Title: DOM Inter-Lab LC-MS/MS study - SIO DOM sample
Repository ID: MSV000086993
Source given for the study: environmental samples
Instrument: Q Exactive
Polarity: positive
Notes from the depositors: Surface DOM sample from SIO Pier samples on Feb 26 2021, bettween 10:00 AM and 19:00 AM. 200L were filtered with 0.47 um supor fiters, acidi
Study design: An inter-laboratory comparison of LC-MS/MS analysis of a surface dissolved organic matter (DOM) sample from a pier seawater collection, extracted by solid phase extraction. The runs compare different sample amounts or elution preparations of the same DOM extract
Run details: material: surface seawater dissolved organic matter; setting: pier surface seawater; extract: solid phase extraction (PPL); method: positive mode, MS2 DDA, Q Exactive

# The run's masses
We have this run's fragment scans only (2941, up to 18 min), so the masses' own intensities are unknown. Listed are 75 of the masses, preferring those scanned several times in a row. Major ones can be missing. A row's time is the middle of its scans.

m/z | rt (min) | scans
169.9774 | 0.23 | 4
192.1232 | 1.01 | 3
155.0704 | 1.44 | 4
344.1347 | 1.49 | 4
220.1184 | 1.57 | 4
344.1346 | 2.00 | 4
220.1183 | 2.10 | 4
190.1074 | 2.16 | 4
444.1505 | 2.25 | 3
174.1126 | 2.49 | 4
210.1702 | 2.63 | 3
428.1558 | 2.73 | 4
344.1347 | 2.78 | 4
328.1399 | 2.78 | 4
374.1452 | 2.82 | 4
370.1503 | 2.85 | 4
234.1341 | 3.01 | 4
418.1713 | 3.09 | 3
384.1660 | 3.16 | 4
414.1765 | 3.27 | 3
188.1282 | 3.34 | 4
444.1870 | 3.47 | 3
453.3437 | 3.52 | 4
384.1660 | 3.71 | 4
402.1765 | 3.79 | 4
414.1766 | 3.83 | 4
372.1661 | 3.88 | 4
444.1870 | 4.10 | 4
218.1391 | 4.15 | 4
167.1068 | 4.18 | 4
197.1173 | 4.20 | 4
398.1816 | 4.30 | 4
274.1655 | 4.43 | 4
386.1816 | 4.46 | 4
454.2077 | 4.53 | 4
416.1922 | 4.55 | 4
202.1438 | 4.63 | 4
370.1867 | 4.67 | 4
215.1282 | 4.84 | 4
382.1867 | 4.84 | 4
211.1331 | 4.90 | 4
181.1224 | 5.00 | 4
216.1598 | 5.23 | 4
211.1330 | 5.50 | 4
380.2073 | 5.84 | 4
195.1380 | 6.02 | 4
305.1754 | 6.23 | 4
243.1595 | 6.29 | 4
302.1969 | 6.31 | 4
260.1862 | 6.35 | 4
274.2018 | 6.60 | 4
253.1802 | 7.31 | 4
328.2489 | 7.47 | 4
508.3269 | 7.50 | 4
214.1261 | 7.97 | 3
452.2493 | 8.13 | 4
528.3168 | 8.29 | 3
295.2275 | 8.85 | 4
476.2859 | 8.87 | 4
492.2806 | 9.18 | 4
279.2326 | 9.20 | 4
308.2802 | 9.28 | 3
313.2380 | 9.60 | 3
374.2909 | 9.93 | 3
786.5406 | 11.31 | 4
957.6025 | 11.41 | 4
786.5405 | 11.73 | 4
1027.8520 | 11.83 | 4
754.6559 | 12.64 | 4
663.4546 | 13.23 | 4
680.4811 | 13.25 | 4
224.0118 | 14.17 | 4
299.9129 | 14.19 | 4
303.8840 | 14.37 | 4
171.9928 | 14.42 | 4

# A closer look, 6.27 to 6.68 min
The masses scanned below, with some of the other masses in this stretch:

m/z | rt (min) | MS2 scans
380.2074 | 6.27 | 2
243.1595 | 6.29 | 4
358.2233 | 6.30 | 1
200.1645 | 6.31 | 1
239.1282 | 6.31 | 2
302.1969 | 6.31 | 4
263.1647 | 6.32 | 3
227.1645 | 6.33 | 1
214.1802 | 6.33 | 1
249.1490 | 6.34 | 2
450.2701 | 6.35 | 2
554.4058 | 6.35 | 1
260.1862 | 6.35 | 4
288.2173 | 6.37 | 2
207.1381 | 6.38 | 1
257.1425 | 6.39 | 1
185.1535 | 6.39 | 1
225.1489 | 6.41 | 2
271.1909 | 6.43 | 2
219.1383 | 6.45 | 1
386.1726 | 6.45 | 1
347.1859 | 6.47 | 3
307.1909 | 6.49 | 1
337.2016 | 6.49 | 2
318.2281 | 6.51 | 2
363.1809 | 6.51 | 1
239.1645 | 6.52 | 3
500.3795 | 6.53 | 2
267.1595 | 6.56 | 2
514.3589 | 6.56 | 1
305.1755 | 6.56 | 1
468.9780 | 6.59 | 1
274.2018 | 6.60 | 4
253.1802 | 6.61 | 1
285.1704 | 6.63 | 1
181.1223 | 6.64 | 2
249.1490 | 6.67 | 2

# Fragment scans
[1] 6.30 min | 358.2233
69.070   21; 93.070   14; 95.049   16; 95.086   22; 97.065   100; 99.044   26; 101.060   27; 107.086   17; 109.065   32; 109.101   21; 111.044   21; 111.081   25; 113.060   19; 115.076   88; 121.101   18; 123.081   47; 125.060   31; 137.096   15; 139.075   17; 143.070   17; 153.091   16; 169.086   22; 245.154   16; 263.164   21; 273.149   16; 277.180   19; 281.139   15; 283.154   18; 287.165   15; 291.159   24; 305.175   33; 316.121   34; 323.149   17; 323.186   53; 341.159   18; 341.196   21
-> Ion C18H32NO6+, likely [M+NH4]+ of C18H28O6; structure open. (p = 0.91).
Peak formulas, by exact mass:
  341.196 C18H29O6+
  323.186 C18H27O5+
  305.175 C18H25O4+
  291.159 C17H23O4+
  287.165 C18H23O3+
  283.154 C15H23O5+
  281.139 C15H21O5+
  277.180 C17H25O3+
  273.149 C17H21O3+
  263.164 C16H23O3+
  245.154 C16H21O2+
  169.086 C9H13O3+
  153.091 C9H13O2+
  143.070 C7H11O3+
  139.075 C8H11O2+
  137.096 C9H13O+
  125.060 C7H9O2+
  115.076 C6H11O2+
  113.060 C6H9O2+
  111.081 C7H11O+
  111.044 C6H7O2+
  109.101 C8H13+
  109.065 C7H9O+
  107.086 C8H11+
  101.060 C5H9O2+
  99.044 C5H7O2+
  97.065 C6H9O+
  95.086 C7H11+
  95.049 C6H7O+
  93.070 C7H9+
  69.070 C5H9+

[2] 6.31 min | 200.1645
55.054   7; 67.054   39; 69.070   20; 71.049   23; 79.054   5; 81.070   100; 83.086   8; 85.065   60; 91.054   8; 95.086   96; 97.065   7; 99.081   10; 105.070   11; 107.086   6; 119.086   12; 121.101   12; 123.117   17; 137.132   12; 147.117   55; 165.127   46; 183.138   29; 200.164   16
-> Ion formula C11H22NO2+; adduct and structure open. (p = 0.96).
Peak formulas, by exact mass:
  200.164 C11H22NO2+ precursor
  183.138 C11H19O2+
  165.127 C11H17O+
  147.117 C11H15+
  137.132 C10H17+
  123.117 C9H15+
  119.086 C9H11+
  107.086 C8H11+
  105.070 C8H9+
  99.081 C6H11O+
  97.065 C6H9O+
  95.086 C7H11+
  91.054 C7H7+
  85.065 C5H9O+
  83.086 C6H11+
  81.070 C6H9+
  79.054 C6H7+
  71.049 C4H7O+
  69.070 C5H9+
  67.054 C5H7+
  55.054 C4H7+

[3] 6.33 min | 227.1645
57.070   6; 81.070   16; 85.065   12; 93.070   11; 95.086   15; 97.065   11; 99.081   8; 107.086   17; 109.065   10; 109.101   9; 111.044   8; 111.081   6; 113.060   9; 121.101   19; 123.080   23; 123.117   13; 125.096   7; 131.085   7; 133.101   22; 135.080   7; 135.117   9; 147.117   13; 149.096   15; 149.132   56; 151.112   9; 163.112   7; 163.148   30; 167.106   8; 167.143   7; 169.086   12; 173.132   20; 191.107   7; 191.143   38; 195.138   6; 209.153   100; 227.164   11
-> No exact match. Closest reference: 7-methylidene-10-oxo-4-propan-2-ylundec-5-enoic acid, C=C(C=CC(CCC(=O)O)C(C)C)CCC(C)=O ([M+H]+ 253.1798), shifted by -26.0157 (-C2H2). Likely C13H22O3, observed as [M+H]+. The link is tentative.
Peak formulas, by exact mass:
  227.164 C13H23O3+ precursor
  209.153 C13H21O2+
  195.138 C12H19O2+
  191.143 C13H19O+
  173.132 C13H17+
  167.143 C11H19O+
  163.148 C12H19+
  163.112 C11H15O+
  151.112 C10H15O+
  149.132 C11H17+
  149.096 C10H13O+
  147.117 C11H15+
  135.117 C10H15+
  133.101 C10H13+
  131.085 C10H11+
  123.117 C9H15+
  111.081 C7H11O+
  109.101 C8H13+
  109.065 C7H9O+
  107.086 C8H11+
  97.065 C6H9O+
  95.086 C7H11+
  93.070 C7H9+
  85.065 C5H9O+
  81.070 C6H9+
  57.070 C4H9+

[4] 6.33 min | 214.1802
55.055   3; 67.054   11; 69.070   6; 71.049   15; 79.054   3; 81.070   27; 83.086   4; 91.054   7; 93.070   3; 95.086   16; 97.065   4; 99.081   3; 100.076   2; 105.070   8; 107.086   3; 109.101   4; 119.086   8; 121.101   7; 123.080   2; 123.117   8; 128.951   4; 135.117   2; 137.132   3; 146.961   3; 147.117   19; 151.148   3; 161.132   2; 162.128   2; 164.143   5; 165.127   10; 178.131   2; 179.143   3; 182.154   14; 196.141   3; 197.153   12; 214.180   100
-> Ion formula C12H24NO2+; adduct and structure open. (p = 1.00).
Peak formulas, by exact mass:
  214.180 C12H24NO2+ precursor
  197.153 C12H21O2+
  182.154 C11H20NO+
  179.143 C12H19O+
  165.127 C11H17O+
  164.143 C11H18N+
  162.128 C11H16N+
  161.132 C12H17+
  151.148 C11H19+
  147.117 C11H15+
  137.132 C10H17+
  135.117 C10H15+
  123.117 C9H15+
  119.086 C9H11+
  109.101 C8H13+
  107.086 C8H11+
  105.070 C8H9+
  100.076 C5H10NO+
  99.081 C6H11O+
  97.065 C6H9O+
  95.086 C7H11+
  93.070 C7H9+
  91.054 C7H7+
  83.086 C6H11+
  81.070 C6H9+
  79.054 C6H7+
  71.049 C4H7O+
  69.070 C5H9+
  67.054 C5H7+
  55.055 C4H7+

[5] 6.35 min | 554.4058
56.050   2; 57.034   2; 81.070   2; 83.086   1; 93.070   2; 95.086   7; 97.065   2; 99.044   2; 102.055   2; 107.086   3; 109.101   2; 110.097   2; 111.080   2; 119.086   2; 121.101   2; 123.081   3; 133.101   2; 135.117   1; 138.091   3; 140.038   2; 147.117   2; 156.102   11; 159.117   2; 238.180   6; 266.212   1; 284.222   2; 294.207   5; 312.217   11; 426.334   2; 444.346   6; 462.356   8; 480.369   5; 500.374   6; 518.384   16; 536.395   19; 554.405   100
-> Ion C31H56NO7+, likely [M+H]+ of C31H55NO7; structure open. (p = 0.88).
Peak formulas, by exact mass:
  554.405 C31H56NO7+ precursor
  536.395 C31H54NO6+
  518.384 C31H52NO5+
  500.374 C31H50NO4+
  480.369 C28H50NO5+
  462.356 C28H48NO4+
  444.346 C28H46NO3+
  312.217 C17H30NO4+
  294.207 C17H28NO3+
  284.222 C16H30NO3+
  266.212 C16H28NO2+
  238.180 C14H24NO2+
  159.117 C12H15+
  156.102 C8H14NO2+
  147.117 C11H15+
  138.091 C8H12NO+
  135.117 C10H15+
  133.101 C10H13+
  119.086 C9H11+
  111.080 C7H11O+
  110.097 C7H12N+
  109.101 C8H13+
  107.086 C8H11+
  102.055 C4H8NO2+
  99.044 C5H7O2+
  97.065 C6H9O+
  95.086 C7H11+
  93.070 C7H9+
  83.086 C6H11+
  81.070 C6H9+
  57.034 C3H5O+
  56.050 C3H6N+

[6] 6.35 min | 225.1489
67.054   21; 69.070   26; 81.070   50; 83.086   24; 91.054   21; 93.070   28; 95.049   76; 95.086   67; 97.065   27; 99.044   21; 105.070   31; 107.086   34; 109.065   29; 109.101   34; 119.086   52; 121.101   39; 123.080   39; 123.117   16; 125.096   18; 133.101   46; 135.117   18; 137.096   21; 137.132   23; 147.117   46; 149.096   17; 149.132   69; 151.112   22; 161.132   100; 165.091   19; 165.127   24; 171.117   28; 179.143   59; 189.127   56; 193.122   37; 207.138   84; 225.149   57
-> Ion formula C13H21O3+; adduct and structure open. (p = 1.00).
Peak formulas, by exact mass:
  225.149 C13H21O3+ precursor
  207.138 C13H19O2+
  193.122 C12H17O2+
  189.127 C13H17O+
  179.143 C12H19O+
  171.117 C13H15+
  165.127 C11H17O+
  165.091 C10H13O2+
  161.132 C12H17+
  151.112 C10H15O+
  149.132 C11H17+
  149.096 C10H13O+
  147.117 C11H15+
  137.132 C10H17+
  137.096 C9H13O+
  135.117 C10H15+
  133.101 C10H13+
  125.096 C8H13O+
  123.117 C9H15+
  119.086 C9H11+
  109.101 C8H13+
  109.065 C7H9O+
  107.086 C8H11+
  105.070 C8H9+
  99.044 C5H7O2+
  97.065 C6H9O+
  95.086 C7H11+
  95.049 C6H7O+
  93.070 C7H9+
  91.054 C7H7+
  83.086 C6H11+
  81.070 C6H9+
  69.070 C5H9+
  67.054 C5H7+

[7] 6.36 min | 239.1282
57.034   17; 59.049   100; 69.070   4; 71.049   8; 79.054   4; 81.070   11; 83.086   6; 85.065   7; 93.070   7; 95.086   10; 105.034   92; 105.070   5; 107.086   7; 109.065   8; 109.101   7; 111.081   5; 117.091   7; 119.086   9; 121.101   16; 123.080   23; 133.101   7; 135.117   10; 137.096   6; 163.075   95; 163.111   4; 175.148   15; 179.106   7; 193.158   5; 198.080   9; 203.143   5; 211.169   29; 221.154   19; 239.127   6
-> Ion C13H19O4+, likely [M+H]+ of C13H18O4; structure open. (p = 0.91). Likely class: Benzene and substituted derivatives.
Peak formulas, by exact mass:
  239.127 C13H19O4+ precursor
  179.106 C11H15O2+
  163.111 C11H15O+
  163.075 C10H11O2+
  137.096 C9H13O+
  135.117 C10H15+
  133.101 C10H13+
  119.086 C9H11+
  117.091 C6H13O2+
  111.081 C7H11O+
  109.101 C8H13+
  109.065 C7H9O+
  107.086 C8H11+
  105.070 C8H9+
  105.034 C7H5O+
  95.086 C7H11+
  93.070 C7H9+
  85.065 C5H9O+
  83.086 C6H11+
  81.070 C6H9+
  79.054 C6H7+
  71.049 C4H7O+
  69.070 C5H9+
  59.049 C3H7O+
  57.034 C3H5O+

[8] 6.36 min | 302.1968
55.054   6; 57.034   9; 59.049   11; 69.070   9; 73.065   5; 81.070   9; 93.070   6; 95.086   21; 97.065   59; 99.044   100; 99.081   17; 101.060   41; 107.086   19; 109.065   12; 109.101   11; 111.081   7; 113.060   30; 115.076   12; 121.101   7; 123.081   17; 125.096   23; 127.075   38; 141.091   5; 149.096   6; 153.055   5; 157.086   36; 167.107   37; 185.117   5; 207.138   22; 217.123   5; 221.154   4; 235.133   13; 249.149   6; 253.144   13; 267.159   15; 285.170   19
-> Ion formula C15H28NO5+; adduct and structure open. (p = 0.98).
Peak formulas, by exact mass:
  285.170 C15H25O5+
  267.159 C15H23O4+
  253.144 C14H21O4+
  249.149 C15H21O3+
  235.133 C14H19O3+
  221.154 C14H21O2+
  217.123 C14H17O2+
  207.138 C13H19O2+
  185.117 C10H17O3+
  167.107 C10H15O2+
  157.086 C8H13O3+
  153.055 C8H9O3+
  149.096 C10H13O+
  141.091 C8H13O2+
  127.075 C7H11O2+
  125.096 C8H13O+
  115.076 C6H11O2+
  113.060 C6H9O2+
  111.081 C7H11O+
  109.101 C8H13+
  109.065 C7H9O+
  107.086 C8H11+
  101.060 C5H9O2+
  99.081 C6H11O+
  99.044 C5H7O2+
  97.065 C6H9O+
  95.086 C7H11+
  93.070 C7H9+
  81.070 C6H9+
  73.065 C4H9O+
  69.070 C5H9+
  59.049 C3H7O+
  57.034 C3H5O+
  55.054 C4H7+

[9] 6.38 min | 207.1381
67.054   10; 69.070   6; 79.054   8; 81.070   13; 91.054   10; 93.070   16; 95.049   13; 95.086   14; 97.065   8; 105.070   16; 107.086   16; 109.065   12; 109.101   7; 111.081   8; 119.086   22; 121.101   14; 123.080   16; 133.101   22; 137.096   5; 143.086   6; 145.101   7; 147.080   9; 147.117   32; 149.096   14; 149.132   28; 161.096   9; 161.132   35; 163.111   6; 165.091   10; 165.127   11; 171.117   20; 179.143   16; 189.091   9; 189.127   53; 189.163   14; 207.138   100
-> Ion formula C13H19O2+; adduct and structure open. (p = 1.00).
Peak formulas, by exact mass:
  207.138 C13H19O2+ precursor
  189.127 C13H17O+
  179.143 C12H19O+
  171.117 C13H15+
  165.127 C11H17O+
  165.091 C10H13O2+
  163.111 C11H15O+
  161.132 C12H17+
  161.096 C11H13O+
  149.132 C11H17+
  149.096 C10H13O+
  147.117 C11H15+
  147.080 C10H11O+
  145.101 C11H13+
  143.086 C11H11+
  137.096 C9H13O+
  133.101 C10H13+
  119.086 C9H11+
  111.081 C7H11O+
  109.101 C8H13+
  109.065 C7H9O+
  107.086 C8H11+
  105.070 C8H9+
  97.065 C6H9O+
  95.086 C7H11+
  95.049 C6H7O+
  93.070 C7H9+
  91.054 C7H7+
  81.070 C6H9+
  79.054 C6H7+
  69.070 C5H9+
  67.054 C5H7+

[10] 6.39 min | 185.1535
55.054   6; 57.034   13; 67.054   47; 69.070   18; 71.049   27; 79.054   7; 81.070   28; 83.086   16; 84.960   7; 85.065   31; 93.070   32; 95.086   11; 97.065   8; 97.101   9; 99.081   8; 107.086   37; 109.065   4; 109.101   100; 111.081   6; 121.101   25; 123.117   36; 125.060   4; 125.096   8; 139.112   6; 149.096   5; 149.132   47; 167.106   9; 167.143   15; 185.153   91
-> Ion C11H21O2+, likely [M+H]+ of C11H20O2; structure open. (p = 0.93).
Peak formulas, by exact mass:
  185.153 C11H21O2+ precursor
  167.143 C11H19O+
  149.132 C11H17+
  139.112 C9H15O+
  125.096 C8H13O+
  123.117 C9H15+
  111.081 C7H11O+
  109.101 C8H13+
  107.086 C8H11+
  99.081 C6H11O+
  97.101 C7H13+
  97.065 C6H9O+
  95.086 C7H11+
  93.070 C7H9+
  85.065 C5H9O+
  83.086 C6H11+
  81.070 C6H9+
  79.054 C6H7+
  71.049 C4H7O+
  69.070 C5H9+
  67.054 C5H7+
  57.034 C3H5O+
  55.054 C4H7+

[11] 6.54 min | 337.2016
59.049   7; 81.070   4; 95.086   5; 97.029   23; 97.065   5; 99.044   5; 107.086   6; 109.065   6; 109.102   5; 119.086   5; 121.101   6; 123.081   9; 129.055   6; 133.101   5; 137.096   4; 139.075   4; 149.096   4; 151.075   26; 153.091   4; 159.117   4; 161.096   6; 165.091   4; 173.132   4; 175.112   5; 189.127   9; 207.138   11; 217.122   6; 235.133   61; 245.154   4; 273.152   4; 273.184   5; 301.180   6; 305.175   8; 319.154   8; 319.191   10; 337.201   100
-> Ion formula C19H29O5+; adduct and structure open. (p = 1.00).
Peak formulas, by exact mass:
  337.201 C19H29O5+ precursor
  319.191 C19H27O4+
  305.175 C18H25O4+
  301.180 C19H25O3+
  245.154 C16H21O2+
  235.133 C14H19O3+
  217.122 C14H17O2+
  207.138 C13H19O2+
  189.127 C13H17O+
  175.112 C12H15O+
  173.132 C13H17+
  165.091 C10H13O2+
  161.096 C11H13O+
  159.117 C12H15+
  153.091 C9H13O2+
  151.075 C9H11O2+
  149.096 C10H13O+
  139.075 C8H11O2+
  137.096 C9H13O+
  133.101 C10H13+
  129.055 C6H9O3+
  119.086 C9H11+
  109.102 C8H13+
  109.065 C7H9O+
  107.086 C8H11+
  99.044 C5H7O2+
  97.065 C6H9O+
  97.029 C5H5O2+
  95.086 C7H11+
  81.070 C6H9+
  59.049 C3H7O+

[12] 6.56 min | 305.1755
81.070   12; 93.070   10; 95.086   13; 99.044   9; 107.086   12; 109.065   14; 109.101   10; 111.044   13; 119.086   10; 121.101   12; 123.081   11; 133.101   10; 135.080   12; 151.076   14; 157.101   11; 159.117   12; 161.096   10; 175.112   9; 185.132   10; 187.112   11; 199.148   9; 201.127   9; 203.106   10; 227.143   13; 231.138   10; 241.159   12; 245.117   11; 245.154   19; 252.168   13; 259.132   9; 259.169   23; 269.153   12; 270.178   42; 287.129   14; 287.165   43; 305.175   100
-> Ion formula C18H25O4+; adduct and structure open. (p = 0.99).
Candidates for C18H24O4 [M+H]+, with the chance of each:
  C=C1CCC(C2CC(=O)OC2=O)C(=O)CCC2C1CC2(C)C, p=10%
  none of these, p=90%
Peak formulas, by exact mass:
  305.175 C18H25O4+ precursor
  287.165 C18H23O3+
  269.153 C18H21O2+
  259.169 C17H23O2+
  245.154 C16H21O2+
  245.117 C15H17O3+
  241.159 C17H21O+
  231.138 C15H19O2+
  227.143 C16H19O+
  203.106 C13H15O2+
  201.127 C14H17O+
  199.148 C15H19+
  187.112 C13H15O+
  185.132 C14H17+
  175.112 C12H15O+
  161.096 C11H13O+
  159.117 C12H15+
  157.101 C12H13+
  151.076 C9H11O2+
  135.080 C9H11O+
  133.101 C10H13+
  119.086 C9H11+
  111.044 C6H7O2+
  109.101 C8H13+
  109.065 C7H9O+
  107.086 C8H11+
  99.044 C5H7O2+
  95.086 C7H11+
  93.070 C7H9+
  81.070 C6H9+

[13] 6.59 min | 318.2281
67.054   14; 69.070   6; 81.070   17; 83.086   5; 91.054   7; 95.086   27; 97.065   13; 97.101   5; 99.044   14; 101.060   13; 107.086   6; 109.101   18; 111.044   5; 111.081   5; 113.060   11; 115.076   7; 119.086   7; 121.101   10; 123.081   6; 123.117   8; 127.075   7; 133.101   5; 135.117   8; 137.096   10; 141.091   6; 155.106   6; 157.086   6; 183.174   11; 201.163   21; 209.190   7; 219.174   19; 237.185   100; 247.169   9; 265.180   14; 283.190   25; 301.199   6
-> Ion formula C16H32NO5+; adduct and structure open. (p = 1.00).
Peak formulas, by exact mass:
  283.190 C16H27O4+
  265.180 C16H25O3+
  247.169 C16H23O2+
  237.185 C15H25O2+
  219.174 C15H23O+
  209.190 C14H25O+
  201.163 C15H21+
  183.174 C12H23O+
  157.086 C8H13O3+
  155.106 C9H15O2+
  141.091 C8H13O2+
  137.096 C9H13O+
  135.117 C10H15+
  133.101 C10H13+
  127.075 C7H11O2+
  123.117 C9H15+
  119.086 C9H11+
  115.076 C6H11O2+
  113.060 C6H9O2+
  111.081 C7H11O+
  111.044 C6H7O2+
  109.101 C8H13+
  107.086 C8H11+
  101.060 C5H9O2+
  99.044 C5H7O2+
  97.101 C7H13+
  97.065 C6H9O+
  95.086 C7H11+
  91.054 C7H7+
  83.086 C6H11+
  81.070 C6H9+
  69.070 C5H9+
  67.054 C5H7+

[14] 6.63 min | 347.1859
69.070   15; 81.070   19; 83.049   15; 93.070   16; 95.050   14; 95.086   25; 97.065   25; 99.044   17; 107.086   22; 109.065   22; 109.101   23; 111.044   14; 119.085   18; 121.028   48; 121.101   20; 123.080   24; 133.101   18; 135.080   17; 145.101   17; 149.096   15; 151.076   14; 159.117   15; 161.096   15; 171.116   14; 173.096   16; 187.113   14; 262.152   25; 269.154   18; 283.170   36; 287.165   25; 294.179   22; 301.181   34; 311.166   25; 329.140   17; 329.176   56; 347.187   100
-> Ion formula C20H27O5+; adduct and structure open. (p = 1.00).
Peak formulas, by exact mass:
  347.187 C20H27O5+ precursor
  329.176 C20H25O4+
  311.166 C20H23O3+
  301.181 C19H25O3+
  287.165 C18H23O3+
  283.170 C19H23O2+
  269.154 C18H21O2+
  187.113 C13H15O+
  173.096 C12H13O+
  171.116 C13H15+
  161.096 C11H13O+
  159.117 C12H15+
  151.076 C9H11O2+
  149.096 C10H13O+
  145.101 C11H13+
  135.080 C9H11O+
  133.101 C10H13+
  121.028 C7H5O2+
  119.085 C9H11+
  111.044 C6H7O2+
  109.101 C8H13+
  109.065 C7H9O+
  107.086 C8H11+
  99.044 C5H7O2+
  97.065 C6H9O+
  95.086 C7H11+
  95.050 C6H7O+
  93.070 C7H9+
  83.049 C5H7O+
  81.070 C6H9+
  69.070 C5H9+

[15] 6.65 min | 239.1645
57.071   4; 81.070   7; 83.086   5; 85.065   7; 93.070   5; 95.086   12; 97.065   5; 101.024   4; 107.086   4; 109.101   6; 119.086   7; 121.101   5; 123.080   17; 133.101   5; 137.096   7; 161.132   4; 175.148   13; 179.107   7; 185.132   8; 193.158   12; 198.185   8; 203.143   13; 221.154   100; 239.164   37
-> Ion formula C14H23O3+; adduct and structure open. (p = 1.00).
Peak formulas, by exact mass:
  239.164 C14H23O3+ precursor
  221.154 C14H21O2+
  203.143 C14H19O+
  193.158 C13H21O+
  185.132 C14H17+
  179.107 C11H15O2+
  175.148 C13H19+
  161.132 C12H17+
  137.096 C9H13O+
  133.101 C10H13+
  119.086 C9H11+
  109.101 C8H13+
  107.086 C8H11+
  101.024 C4H5O3+
  97.065 C6H9O+
  95.086 C7H11+
  93.070 C7H9+
  85.065 C5H9O+
  83.086 C6H11+
  81.070 C6H9+
  57.071 C4H9+

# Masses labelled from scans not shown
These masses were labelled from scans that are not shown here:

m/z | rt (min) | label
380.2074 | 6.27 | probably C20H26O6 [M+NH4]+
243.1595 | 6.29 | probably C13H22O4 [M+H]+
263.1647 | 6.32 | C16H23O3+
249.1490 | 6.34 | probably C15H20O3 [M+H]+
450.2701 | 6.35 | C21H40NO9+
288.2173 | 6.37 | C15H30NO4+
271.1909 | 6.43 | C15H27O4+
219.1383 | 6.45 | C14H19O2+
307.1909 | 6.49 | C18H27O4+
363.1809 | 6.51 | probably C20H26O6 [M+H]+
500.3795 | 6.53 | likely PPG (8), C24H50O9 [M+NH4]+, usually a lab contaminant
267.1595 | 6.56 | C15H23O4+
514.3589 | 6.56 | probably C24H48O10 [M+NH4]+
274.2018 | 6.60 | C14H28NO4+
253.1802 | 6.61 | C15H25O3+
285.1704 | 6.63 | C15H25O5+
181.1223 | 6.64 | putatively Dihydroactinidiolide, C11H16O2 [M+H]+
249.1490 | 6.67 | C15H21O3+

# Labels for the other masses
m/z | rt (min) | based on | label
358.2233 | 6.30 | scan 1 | probably C18H28O6 [M+NH4]+
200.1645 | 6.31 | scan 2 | C11H22NO2+
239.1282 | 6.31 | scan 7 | probably C13H18O4 [M+H]+
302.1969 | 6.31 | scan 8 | C15H28NO5+
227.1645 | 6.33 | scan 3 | probably C13H22O3 [M+H]+
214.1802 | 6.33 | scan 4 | C12H24NO2+
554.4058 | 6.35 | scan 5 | probably C31H55NO7 [M+H]+
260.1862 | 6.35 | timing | probably [M+NH4]+ of the molecule that gives 243.1595 (C13H22O4)
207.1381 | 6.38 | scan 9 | C13H19O2+
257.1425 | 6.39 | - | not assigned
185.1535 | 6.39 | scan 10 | probably C11H20O2 [M+H]+
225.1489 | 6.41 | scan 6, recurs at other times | C13H21O3+ (perhaps background, or a peak's tail)
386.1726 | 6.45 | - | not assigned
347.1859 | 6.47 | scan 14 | C20H27O5+
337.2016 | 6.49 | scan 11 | C19H29O5+
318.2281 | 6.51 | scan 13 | C16H32NO5+
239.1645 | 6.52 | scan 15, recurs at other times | C14H23O3+ (perhaps background, or a peak's tail)
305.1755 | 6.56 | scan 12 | C18H25O4+
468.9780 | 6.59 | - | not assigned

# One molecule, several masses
- At 6.29 min, 2 masses probably come from one molecule, C13H22O4: 243.1595 [M+H]+ and 260.1862 [M+NH4]+.